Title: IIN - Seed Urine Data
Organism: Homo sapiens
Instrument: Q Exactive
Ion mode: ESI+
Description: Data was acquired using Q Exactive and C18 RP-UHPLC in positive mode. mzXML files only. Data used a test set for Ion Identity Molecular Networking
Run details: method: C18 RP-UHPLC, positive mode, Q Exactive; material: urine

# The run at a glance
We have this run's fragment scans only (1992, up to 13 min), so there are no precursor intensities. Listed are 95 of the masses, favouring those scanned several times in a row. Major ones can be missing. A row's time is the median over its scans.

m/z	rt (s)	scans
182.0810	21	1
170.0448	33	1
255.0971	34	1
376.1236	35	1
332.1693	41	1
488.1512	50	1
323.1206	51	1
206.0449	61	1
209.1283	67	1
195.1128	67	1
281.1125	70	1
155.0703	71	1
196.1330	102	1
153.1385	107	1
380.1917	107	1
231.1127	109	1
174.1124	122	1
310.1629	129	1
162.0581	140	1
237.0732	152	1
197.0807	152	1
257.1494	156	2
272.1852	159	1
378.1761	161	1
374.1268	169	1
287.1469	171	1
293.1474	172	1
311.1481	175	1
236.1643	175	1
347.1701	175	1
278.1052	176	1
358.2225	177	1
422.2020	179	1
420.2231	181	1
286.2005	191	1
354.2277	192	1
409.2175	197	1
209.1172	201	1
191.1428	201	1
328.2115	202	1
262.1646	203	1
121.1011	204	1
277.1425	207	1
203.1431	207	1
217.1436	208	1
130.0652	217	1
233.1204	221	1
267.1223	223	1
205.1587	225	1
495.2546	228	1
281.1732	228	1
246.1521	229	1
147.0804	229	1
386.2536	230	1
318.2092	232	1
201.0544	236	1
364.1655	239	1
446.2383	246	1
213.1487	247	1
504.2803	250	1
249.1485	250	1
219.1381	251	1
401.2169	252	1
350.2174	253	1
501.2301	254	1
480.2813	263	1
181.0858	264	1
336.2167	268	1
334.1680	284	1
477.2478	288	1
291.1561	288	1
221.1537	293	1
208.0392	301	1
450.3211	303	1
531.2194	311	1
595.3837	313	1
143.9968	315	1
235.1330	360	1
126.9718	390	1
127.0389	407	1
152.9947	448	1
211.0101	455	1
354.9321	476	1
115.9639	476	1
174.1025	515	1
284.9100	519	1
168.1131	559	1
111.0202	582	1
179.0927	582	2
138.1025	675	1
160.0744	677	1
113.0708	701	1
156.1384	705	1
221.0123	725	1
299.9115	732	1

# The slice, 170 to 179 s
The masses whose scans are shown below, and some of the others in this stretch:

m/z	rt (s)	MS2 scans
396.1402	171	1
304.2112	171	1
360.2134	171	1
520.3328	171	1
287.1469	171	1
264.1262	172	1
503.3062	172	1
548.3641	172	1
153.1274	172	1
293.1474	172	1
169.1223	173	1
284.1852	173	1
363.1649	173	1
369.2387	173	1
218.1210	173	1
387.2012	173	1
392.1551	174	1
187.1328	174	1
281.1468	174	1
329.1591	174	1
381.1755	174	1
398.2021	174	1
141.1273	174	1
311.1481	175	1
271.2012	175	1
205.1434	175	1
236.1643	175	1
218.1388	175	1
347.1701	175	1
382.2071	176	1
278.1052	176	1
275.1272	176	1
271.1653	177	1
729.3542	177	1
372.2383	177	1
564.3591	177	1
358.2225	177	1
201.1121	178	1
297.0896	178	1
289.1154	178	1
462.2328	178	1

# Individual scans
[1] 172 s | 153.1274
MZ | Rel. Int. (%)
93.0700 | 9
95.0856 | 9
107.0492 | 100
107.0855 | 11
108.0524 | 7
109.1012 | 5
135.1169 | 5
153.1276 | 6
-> Ion C10H17O+, likely [M+H]+ of C10H16O; structure open. Some main peaks are unassigned, so the spectrum may be mixed.

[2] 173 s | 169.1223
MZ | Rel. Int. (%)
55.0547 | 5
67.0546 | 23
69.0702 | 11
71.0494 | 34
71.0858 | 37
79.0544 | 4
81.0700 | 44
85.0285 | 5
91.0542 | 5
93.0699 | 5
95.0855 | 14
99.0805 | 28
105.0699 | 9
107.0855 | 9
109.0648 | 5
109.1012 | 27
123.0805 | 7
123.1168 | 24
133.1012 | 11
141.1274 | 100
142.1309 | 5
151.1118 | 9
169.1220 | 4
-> Composition C10H17O2+; not identified further. Confidence 1.00.
Fragment ions:
- 55.0547: C4H7+
- 67.0546: C5H7+
- 69.0702: C5H9+
- 71.0494: C4H7O+ (C6H10O lost)
- 71.0858: C5H11+ (C5H6O2 lost)
- 79.0544: C6H7+ (C4H10O2 lost)
- 81.0700: C6H9+ (C4H8O2 lost)
- 85.0285: C4H5O2+ (C6H12 lost)
- 91.0542: C7H7+
- 93.0699: C7H9+ (C3H8O2 lost)
- 95.0855: C7H11+ (C3H6O2 lost)
- 99.0805: C6H11O+ (C4H6O lost)
- 105.0699: C8H9+
- 107.0855: C8H11+ (C2H6O2 lost)
- 109.0648: C7H9O+ (C3H8O lost)
- 109.1012: C8H13+ (C2H4O2 lost)
- 123.0805: C8H11O+ (C2H6O lost)
- 123.1168: C9H15+ (CH2O2 lost)
- 133.1012: C10H13+ (2 H2O lost)
- 141.1274: C9H17O+ (CO lost)
- 151.1118: C10H15O+ (H2O lost)
- 169.1220: precursor

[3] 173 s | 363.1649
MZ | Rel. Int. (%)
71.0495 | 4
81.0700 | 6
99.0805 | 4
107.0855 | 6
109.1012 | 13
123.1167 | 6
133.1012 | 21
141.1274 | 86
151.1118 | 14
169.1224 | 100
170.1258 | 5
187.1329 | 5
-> Ion C16H27O9+, likely [M+H]+ of C16H26O9; structure open. Confidence 0.86.
Fragment ions:
- 71.0495: C4H7O+
- 81.0700: C6H9+
- 99.0805: C6H11O+
- 107.0855: C8H11+
- 109.1012: C8H13+
- 123.1167: C9H15+
- 133.1012: C10H13+
- 141.1274: C9H17O+
- 151.1118: C10H15O+
- 169.1224: C10H17O2+
- 187.1329: C10H19O3+

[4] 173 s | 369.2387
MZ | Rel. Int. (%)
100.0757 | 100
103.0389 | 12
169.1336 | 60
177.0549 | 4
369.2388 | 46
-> Tentative composition C19H33N2O5+. Confidence 0.90.
Fragment ions:
- 100.0757: C5H10NO+
- 103.0389: C4H7O3+
- 169.1336: C9H17N2O+
- 177.0549: C10H9O3+
- 369.2388: precursor

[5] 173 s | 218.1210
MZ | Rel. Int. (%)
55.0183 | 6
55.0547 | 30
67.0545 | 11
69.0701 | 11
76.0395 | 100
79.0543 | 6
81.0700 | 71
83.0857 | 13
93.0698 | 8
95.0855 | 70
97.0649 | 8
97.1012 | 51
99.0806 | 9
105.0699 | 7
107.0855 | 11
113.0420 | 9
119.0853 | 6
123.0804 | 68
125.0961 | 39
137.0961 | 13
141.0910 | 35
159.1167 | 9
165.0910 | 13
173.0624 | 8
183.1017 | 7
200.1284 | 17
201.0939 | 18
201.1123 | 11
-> Tentative composition C10H20NO2S+. Confidence 0.68.
Fragment ions:
- 55.0183: C3H3O+
- 55.0547: C4H7+
- 67.0545: C5H7+
- 69.0701: C5H9+
- 76.0395: C2H6NO2+
- 79.0543: C6H7+
- 81.0700: C6H9+
- 83.0857: C6H11+
- 93.0698: C7H9+
- 95.0855: C7H11+
- 97.0649: C6H9O+
- 97.1012: C7H13+
- 99.0806: C6H11O+
- 105.0699: C8H9+
- 107.0855: C8H11+
- 113.0420: C6H9S+
- 119.0853: C9H11+
- 123.0804: C8H11O+
- 125.0961: C8H13O+ (C2H7NOS lost)
- 137.0961: C9H13O+
- 141.0910: C8H13O2+ (C2H7NS lost)
- 173.0624: C8H13O2S+ (C2H7N lost)
- 201.0939: C10H17O2S+ (NH3 lost)

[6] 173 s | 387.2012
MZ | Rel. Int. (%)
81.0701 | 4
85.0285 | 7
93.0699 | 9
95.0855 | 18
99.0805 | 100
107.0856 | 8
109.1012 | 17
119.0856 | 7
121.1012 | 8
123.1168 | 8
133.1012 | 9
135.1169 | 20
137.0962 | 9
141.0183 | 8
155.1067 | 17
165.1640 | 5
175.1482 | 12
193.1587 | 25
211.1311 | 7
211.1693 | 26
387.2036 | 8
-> Composition C19H31O8+; not identified further. May be an in-source fragment. Confidence 0.99.
Fragment ions:
- 81.0701: C6H9+
- 85.0285: C4H5O2+
- 93.0699: C7H9+
- 95.0855: C7H11+
- 99.0805: C6H11O+
- 107.0856: C8H11+
- 109.1012: C8H13+
- 119.0856: C9H11+
- 121.1012: C9H13+
- 123.1168: C9H15+
- 133.1012: C10H13+
- 135.1169: C10H15+
- 137.0962: C9H13O+
- 141.0183: C6H5O4+
- 155.1067: C9H15O2+
- 165.1640: C12H21+
- 175.1482: C13H19+
- 193.1587: C13H21O+
- 211.1693: C13H23O2+
- 387.2036: precursor

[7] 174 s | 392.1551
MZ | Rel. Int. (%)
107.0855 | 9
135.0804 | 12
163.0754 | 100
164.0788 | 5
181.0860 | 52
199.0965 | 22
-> Ion C16H26NO10+, likely [M+NH4]+ of C16H22O10; structure open. Confidence 0.99.
Fragment ions:
- 107.0855: C8H11+
- 135.0804: C9H11O+
- 163.0754: C10H11O2+
- 181.0860: C10H13O3+
- 199.0965: C10H15O4+
Possible structures for C16H22O10 [M+NH4]+ (probability):
- CC(=CC1C(C(=O)OC2OC(C(=O)O)C(O)C(O)C2O)C1(C)C)C(=O)O 0.13
- none of these 0.87

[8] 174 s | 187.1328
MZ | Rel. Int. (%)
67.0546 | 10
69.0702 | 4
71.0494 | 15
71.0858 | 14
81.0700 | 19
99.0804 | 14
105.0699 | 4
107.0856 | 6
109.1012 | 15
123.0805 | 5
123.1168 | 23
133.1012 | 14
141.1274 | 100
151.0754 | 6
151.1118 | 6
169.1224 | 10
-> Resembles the [M+H-H2O]+ spectrum of Sebacic acid (O=C(O)CCCCCCCCC(=O)O, m/z 185.1172); the precursor differs by +H2. 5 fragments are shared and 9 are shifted. Ion formula C10H19O3+. Likely change: two more hydrogens (a reduced form). The formula is firmer than the structure.
Fragment ions:
- 67.0546: C5H7+
- 69.0702: C5H9+
- 71.0858: C5H11+
- 81.0700: C6H9+
- 99.0804: C6H11O+ (C4H8O2 lost)
- 107.0856: C8H11+
- 109.1012: C8H13+ (C2H6O3 lost)
- 123.1168: C9H15+ (CH2O2 + H2O lost)
- 133.1012: C10H13+ (3 H2O lost)
- 141.1274: C9H17O+ (CH2O2 lost)
- 151.1118: C10H15O+ (2 H2O lost)
- 169.1224: C10H17O2+ (H2O lost)

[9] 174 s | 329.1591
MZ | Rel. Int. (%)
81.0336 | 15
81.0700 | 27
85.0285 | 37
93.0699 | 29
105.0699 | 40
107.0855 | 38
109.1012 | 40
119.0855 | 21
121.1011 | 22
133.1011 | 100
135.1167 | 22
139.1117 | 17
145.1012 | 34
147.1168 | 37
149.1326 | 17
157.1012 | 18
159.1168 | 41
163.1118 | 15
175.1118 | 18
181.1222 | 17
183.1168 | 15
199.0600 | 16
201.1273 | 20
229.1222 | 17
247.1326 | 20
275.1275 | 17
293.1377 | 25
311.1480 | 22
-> Composition C16H25O7+; not identified further. Confidence 0.98.
Fragment ions:
- 81.0336: C5H5O+
- 81.0700: C6H9+
- 85.0285: C4H5O2+
- 93.0699: C7H9+
- 105.0699: C8H9+
- 107.0855: C8H11+
- 109.1012: C8H13+
- 119.0855: C9H11+
- 121.1011: C9H13+
- 133.1011: C10H13+
- 135.1167: C10H15+
- 139.1117: C9H15O+
- 145.1012: C11H13+
- 147.1168: C11H15+
- 149.1326: C11H17+
- 157.1012: C12H13+
- 159.1168: C12H15+
- 163.1118: C11H15O+
- 175.1118: C12H15O+
- 181.1222: C11H17O2+
- 183.1168: C14H15+
- 199.0600: C9H11O5+
- 201.1273: C14H17O+
- 229.1222: C15H17O2+
- 247.1326: C15H19O3+
- 275.1275: C16H19O4+ (3 H2O lost)
- 293.1377: C16H21O5+ (2 H2O lost)
- 311.1480: C16H23O6+ (H2O lost)

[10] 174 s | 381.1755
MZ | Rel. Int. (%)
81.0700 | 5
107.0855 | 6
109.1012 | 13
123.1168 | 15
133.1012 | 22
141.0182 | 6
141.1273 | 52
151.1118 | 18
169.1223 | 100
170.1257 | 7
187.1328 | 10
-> Ion C16H29O10+, likely [M+H]+ of C16H28O10; structure open. Confidence 0.98.
Fragment ions:
- 81.0700: C6H9+
- 107.0855: C8H11+
- 109.1012: C8H13+
- 123.1168: C9H15+
- 133.1012: C10H13+
- 141.0182: C6H5O4+
- 141.1273: C9H17O+
- 151.1118: C10H15O+
- 169.1223: C10H17O2+
- 187.1328: C10H19O3+

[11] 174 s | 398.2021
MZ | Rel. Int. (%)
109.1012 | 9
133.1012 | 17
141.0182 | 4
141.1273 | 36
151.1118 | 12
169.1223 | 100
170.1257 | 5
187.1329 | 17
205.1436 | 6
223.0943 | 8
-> Appears at about the same time as scan 10, and together they fit one molecule, C16H28O10, as [M+H]+ there and [M+NH4]+ here. The ion is then C16H32NO10+.
Fragment ions:
- 109.1012: C8H13+
- 133.1012: C10H13+
- 141.0182: C6H5O4+
- 141.1273: C9H17O+
- 151.1118: C10H15O+
- 169.1223: C10H17O2+
- 187.1329: C10H19O3+
- 205.1436: C10H21O4+

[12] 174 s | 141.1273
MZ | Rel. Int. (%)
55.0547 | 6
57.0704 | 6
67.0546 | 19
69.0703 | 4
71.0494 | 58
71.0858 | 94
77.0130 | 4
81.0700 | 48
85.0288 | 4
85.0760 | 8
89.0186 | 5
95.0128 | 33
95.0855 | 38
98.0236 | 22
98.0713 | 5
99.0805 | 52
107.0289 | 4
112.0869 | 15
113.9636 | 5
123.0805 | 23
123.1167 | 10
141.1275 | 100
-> Composition C9H17O+; not identified further. May be an in-source fragment. Confidence 0.99.
Fragment ions:
- 55.0547: C4H7+ (C5H10O lost)
- 57.0704: C4H9+ (C5H8O lost)
- 67.0546: C5H7+ (C4H10O lost)
- 69.0703: C5H9+ (C4H8O lost)
- 71.0494: C4H7O+ (C5H10 lost)
- 71.0858: C5H11+ (C4H6O lost)
- 81.0700: C6H9+ (C3H8O lost)
- 95.0855: C7H11+ (C2H6O lost)
- 99.0805: C6H11O+ (C3H6 lost)
- 123.1167: C9H15+ (H2O lost)
- 141.1275: precursor

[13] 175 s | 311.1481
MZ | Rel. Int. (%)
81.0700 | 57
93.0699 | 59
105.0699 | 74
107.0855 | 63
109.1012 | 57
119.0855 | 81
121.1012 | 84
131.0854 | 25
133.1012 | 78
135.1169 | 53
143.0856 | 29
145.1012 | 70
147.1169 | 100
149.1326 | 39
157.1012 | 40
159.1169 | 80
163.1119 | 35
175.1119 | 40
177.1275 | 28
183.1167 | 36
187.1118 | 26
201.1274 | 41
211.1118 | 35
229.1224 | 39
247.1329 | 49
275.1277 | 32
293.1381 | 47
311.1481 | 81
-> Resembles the [M+H]+ spectrum of Burrodin (C=C1C(=O)OC2CC(C)C3C(O)CC(=O)C3(C)CC12, m/z 265.1434); the precursor differs by +CH2O2. (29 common, 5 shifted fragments) Ion C16H23O6+, neutral C16H22O6. The scaffold is a hypothesis.
Fragment ions:
- 81.0700: C6H9+
- 93.0699: C7H9+
- 105.0699: C8H9+
- 107.0855: C8H11+
- 109.1012: C8H13+
- 119.0855: C9H11+
- 121.1012: C9H13+
- 131.0854: C10H11+
- 133.1012: C10H13+
- 135.1169: C10H15+
- 143.0856: C11H11+
- 145.1012: C11H13+
- 147.1169: C11H15+
- 149.1326: C11H17+
- 157.1012: C12H13+
- 159.1169: C12H15+
- 163.1119: C11H15O+
- 175.1119: C12H15O+
- 177.1275: C12H17O+
- 183.1167: C14H15+
- 187.1118: C13H15O+
- 201.1274: C14H17O+
- 211.1118: C15H15O+
- 229.1224: C15H17O2+
- 247.1329: C15H19O3+ (CH2O2 + H2O lost)
- 275.1277: C16H19O4+ (2 H2O lost)
- 293.1381: C16H21O5+ (H2O lost)
- 311.1481: precursor

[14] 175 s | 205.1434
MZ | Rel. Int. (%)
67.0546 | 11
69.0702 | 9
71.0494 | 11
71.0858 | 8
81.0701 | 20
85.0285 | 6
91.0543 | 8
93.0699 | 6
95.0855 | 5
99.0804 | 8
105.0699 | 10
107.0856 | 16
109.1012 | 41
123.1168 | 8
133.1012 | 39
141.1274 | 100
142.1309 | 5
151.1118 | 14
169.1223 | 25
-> Ion C10H21O4+, likely [M+H]+ of C10H20O4; structure open. Confidence 0.95.
Fragment ions:
- 67.0546: C5H7+
- 69.0702: C5H9+
- 71.0494: C4H7O+
- 71.0858: C5H11+
- 81.0701: C6H9+
- 85.0285: C4H5O2+
- 91.0543: C7H7+
- 93.0699: C7H9+
- 95.0855: C7H11+
- 99.0804: C6H11O+
- 105.0699: C8H9+
- 107.0856: C8H11+
- 109.1012: C8H13+
- 123.1168: C9H15+
- 133.1012: C10H13+
- 141.1274: C9H17O+ (CH2O2 + H2O lost)
- 151.1118: C10H15O+ (3 H2O lost)
- 169.1223: C10H17O2+ (2 H2O lost)

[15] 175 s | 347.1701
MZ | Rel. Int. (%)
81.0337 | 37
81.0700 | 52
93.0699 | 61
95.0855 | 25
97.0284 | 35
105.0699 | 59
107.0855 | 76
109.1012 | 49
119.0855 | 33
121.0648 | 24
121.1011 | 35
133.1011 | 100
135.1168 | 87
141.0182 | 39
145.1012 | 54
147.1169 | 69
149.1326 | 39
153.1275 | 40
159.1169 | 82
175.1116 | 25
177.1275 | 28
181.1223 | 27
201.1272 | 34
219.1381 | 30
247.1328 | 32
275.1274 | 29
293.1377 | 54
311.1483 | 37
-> Composition C16H27O8+; not identified further. Confidence 0.93.
Fragment ions:
- 81.0337: C5H5O+
- 81.0700: C6H9+
- 93.0699: C7H9+
- 95.0855: C7H11+
- 97.0284: C5H5O2+
- 105.0699: C8H9+
- 107.0855: C8H11+
- 109.1012: C8H13+
- 119.0855: C9H11+
- 121.0648: C8H9O+
- 121.1011: C9H13+
- 133.1011: C10H13+
- 135.1168: C10H15+
- 141.0182: C6H5O4+
- 145.1012: C11H13+
- 147.1169: C11H15+
- 149.1326: C11H17+
- 153.1275: C10H17O+
- 159.1169: C12H15+
- 175.1116: C12H15O+
- 177.1275: C12H17O+
- 181.1223: C11H17O2+
- 201.1272: C14H17O+
- 219.1381: C14H19O2+
- 247.1328: C15H19O3+
- 275.1274: C16H19O4+
- 293.1377: C16H21O5+ (3 H2O lost)
- 311.1483: C16H23O6+ (2 H2O lost)

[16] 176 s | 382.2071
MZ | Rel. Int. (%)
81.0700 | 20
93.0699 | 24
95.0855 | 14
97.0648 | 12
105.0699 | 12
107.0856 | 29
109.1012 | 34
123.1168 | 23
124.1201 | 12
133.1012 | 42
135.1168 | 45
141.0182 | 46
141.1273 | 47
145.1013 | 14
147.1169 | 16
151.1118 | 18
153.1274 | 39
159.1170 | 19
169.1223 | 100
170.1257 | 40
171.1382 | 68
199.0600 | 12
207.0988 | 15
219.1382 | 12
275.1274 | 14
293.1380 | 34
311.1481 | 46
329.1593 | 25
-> Ion C16H32NO9+, likely [M+NH4]+ of C16H28O9; structure open. Confidence 0.96.
Fragment ions:
- 81.0700: C6H9+
- 93.0699: C7H9+
- 95.0855: C7H11+
- 97.0648: C6H9O+
- 105.0699: C8H9+
- 107.0856: C8H11+
- 109.1012: C8H13+
- 123.1168: C9H15+
- 133.1012: C10H13+
- 135.1168: C10H15+
- 141.0182: C6H5O4+
- 141.1273: C9H17O+
- 145.1013: C11H13+
- 147.1169: C11H15+
- 151.1118: C10H15O+
- 153.1274: C10H17O+
- 159.1170: C12H15+
- 169.1223: C10H17O2+
- 171.1382: C10H19O2+
- 199.0600: C9H11O5+
- 219.1382: C14H19O2+
- 293.1380: C16H21O5+
- 311.1481: C16H23O6+
- 329.1593: C16H25O7+ (2 H2O + NH3 lost)

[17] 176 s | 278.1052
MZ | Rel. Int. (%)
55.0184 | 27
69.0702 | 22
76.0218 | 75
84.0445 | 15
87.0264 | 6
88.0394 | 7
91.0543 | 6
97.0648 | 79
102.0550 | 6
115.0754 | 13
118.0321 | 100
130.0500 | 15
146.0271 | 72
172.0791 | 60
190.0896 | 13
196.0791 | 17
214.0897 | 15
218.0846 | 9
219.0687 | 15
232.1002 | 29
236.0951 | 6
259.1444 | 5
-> Ion C11H20NO5S+, likely [M+H]+ of C11H19NO5S; structure open. Confidence 1.00.
Fragment ions:
- 55.0184: C3H3O+
- 69.0702: C5H9+
- 76.0218: C2H6NS+
- 84.0445: C4H6NO+
- 87.0264: C4H7S+
- 88.0394: C3H6NO2+
- 91.0543: C7H7+
- 97.0648: C6H9O+
- 102.0550: C4H8NO2+
- 115.0754: C6H11O2+
- 118.0321: C4H8NOS+
- 130.0500: C5H8NO3+
- 146.0271: C5H8NO2S+
- 172.0791: C8H14NOS+
- 190.0896: C8H16NO2S+ (C3H4O3 lost)
- 196.0791: C10H14NOS+
- 214.0897: C10H16NO2S+ (CH2O2 + H2O lost)
- 218.0846: C9H16NO3S+ (C2H4O2 lost)
- 219.0687: C9H15O4S+ (C2H5NO lost)
- 232.1002: C10H18NO3S+ (CH2O2 lost)
- 236.0951: C9H18NO4S+ (C2H2O lost)
Possible structures for C11H19NO5S [M+H]+ (probability):
- 6-(2-acetamido-2-carboxyethyl)sulfanylhexanoic acid, CC(=O)NC(CSCCCCCC(=O)O)C(=O)O 0.12
- CCCC(CC(=O)O)SCC(NC(C)=O)C(=O)O (in silico) 0.12
- none of these 0.76

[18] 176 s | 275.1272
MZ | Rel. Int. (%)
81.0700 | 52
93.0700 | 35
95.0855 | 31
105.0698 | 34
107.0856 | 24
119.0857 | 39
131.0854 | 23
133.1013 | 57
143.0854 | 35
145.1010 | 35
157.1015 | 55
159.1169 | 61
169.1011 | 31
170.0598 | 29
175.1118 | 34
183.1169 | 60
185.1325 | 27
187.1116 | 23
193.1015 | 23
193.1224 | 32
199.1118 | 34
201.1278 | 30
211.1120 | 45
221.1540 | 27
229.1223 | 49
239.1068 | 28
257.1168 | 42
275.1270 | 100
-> Elutes with scan 13, and the two masses fit one molecule, C16H22O6, as [M+H]+ there and [M+H-2H2O]+ here. That would make the ion C16H19O4+.
Fragment ions:
- 81.0700: C6H9+
- 93.0700: C7H9+
- 95.0855: C7H11+
- 105.0698: C8H9+
- 107.0856: C8H11+
- 119.0857: C9H11+
- 131.0854: C10H11+
- 133.1013: C10H13+
- 143.0854: C11H11+
- 145.1010: C11H13+
- 157.1015: C12H13+
- 159.1169: C12H15+
- 169.1011: C13H13+
- 175.1118: C12H15O+
- 183.1169: C14H15+ (C2H4O4 lost)
- 185.1325: C14H17+ (C2H2O4 lost)
- 187.1116: C13H15O+ (C3H4O3 lost)
- 193.1015: C15H13+
- 193.1224: C12H17O2+ (C4H2O2 lost)
- 199.1118: C14H15O+ (C2H4O3 lost)
- 201.1278: C14H17O+ (C2H2O3 lost)
- 211.1120: C15H15O+ (CH2O2 + H2O lost)
- 229.1223: C15H17O2+ (CH2O2 lost)
- 239.1068: C16H15O2+ (2 H2O lost)
- 257.1168: C16H17O3+ (H2O lost)
- 275.1270: precursor

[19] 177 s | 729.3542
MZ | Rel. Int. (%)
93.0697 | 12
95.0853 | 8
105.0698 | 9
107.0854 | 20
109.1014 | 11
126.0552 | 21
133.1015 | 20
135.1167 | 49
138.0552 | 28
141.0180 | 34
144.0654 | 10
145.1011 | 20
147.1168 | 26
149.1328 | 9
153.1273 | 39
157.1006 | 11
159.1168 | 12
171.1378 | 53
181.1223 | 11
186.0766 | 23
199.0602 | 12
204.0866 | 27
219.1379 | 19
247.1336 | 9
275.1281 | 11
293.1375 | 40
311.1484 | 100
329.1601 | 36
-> Small ions: 171.1378 C10H19O2+, 159.1168 C12H15+, 157.1006 C12H13+, 153.1273 C10H17O+, 149.1328 C11H17+, 147.1168 C11H15+, 145.1011 C11H13+, 144.0654 C6H10NO3+, 138.0552 C7H8NO2+, 135.1167 C10H15+, 133.1015 C10H13+, 126.0552 C6H8NO2+, 109.1014 C8H13+, 107.0854 C8H11+, 105.0698 C8H9+, 95.0853 C7H11+, 93.0697 C7H9+.

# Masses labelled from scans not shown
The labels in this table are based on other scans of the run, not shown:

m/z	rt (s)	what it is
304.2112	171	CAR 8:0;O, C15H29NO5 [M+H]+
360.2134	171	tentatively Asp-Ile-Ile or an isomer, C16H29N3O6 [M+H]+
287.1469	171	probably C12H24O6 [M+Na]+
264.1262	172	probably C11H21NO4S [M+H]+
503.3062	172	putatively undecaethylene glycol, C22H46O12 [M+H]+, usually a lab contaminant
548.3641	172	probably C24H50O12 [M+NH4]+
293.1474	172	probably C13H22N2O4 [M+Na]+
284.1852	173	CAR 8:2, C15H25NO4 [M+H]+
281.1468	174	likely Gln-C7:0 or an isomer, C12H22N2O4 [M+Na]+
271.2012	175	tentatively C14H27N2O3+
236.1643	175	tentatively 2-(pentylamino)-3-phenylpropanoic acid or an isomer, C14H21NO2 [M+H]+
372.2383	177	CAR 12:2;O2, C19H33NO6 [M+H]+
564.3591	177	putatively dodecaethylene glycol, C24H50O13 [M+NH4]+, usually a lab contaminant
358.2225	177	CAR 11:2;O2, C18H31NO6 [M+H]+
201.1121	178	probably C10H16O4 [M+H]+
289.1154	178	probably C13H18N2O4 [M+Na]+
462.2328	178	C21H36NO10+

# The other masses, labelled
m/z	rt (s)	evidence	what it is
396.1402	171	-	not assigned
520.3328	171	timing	probably [M+NH4]+ of the molecule that gives 503.3062 (putatively undecaethylene glycol), usually a lab contaminant
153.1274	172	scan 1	probably C10H16O [M+H]+ (the spectrum may be mixed)
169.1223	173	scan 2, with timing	probably [M+H-2H2O]+ of the molecule that gives 205.1434 (C10H20O4)
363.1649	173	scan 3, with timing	probably [M+H-H2O]+ of the molecule that gives 381.1755 (C16H28O10)
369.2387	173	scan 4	tentatively C19H33N2O5+
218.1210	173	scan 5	tentatively C10H20NO2S+
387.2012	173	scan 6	C19H31O8+
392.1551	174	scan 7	probably C16H22O10 [M+NH4]+
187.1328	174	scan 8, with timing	probably [M+H-H2O]+ of the molecule that gives 205.1434 (C10H20O4)
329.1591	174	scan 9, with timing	probably [M+H-2H2O]+ of the molecule that gives 382.2071 (C16H28O9)
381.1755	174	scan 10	probably C16H28O10 [M+H]+
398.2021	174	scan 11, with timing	probably [M+NH4]+ of the molecule that gives 381.1755 (C16H28O10)
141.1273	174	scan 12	C9H17O+
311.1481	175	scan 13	probably C16H22O6 [M+H]+
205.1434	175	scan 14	probably C10H20O4 [M+H]+
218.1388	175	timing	probably [M+NH4]+ of the molecule that gives 201.1121 (C10H16O4)
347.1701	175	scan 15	C16H27O8+
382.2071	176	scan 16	probably C16H28O9 [M+NH4]+
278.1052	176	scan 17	probably C11H19NO5S [M+H]+
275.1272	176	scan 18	C16H19O4+
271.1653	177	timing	probably [M+H]+ of the molecule that gives 293.1474 (C13H22N2O4)
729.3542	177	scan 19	not assigned
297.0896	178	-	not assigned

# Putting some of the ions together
- At 172 s, 2 masses probably come from one molecule, putatively undecaethylene glycol (C22H46O12), usually a lab contaminant: 503.3062 [M+H]+ and 520.3328 [M+NH4]+.
- At 172 s, 2 masses probably come from one molecule, C13H22N2O4: 293.1474 [M+Na]+ and 271.1653 [M+H]+.
- At 174 s, 3 masses probably come from one molecule, C16H28O10: 381.1755 [M+H]+, 398.2021 [M+NH4]+ and 363.1649 [M+H-H2O]+.
- At 175 s, 3 masses probably come from one molecule, C10H20O4: 205.1434 [M+H]+, 187.1328 [M+H-H2O]+ and 169.1223 [M+H-2H2O]+.
- At 176 s, 2 masses probably come from one molecule, C16H28O9: 382.2071 [M+NH4]+ and 329.1591 [M+H-2H2O]+.
- At 178 s, 2 masses probably come from one molecule, C10H16O4: 201.1121 [M+H]+ and 218.1388 [M+NH4]+.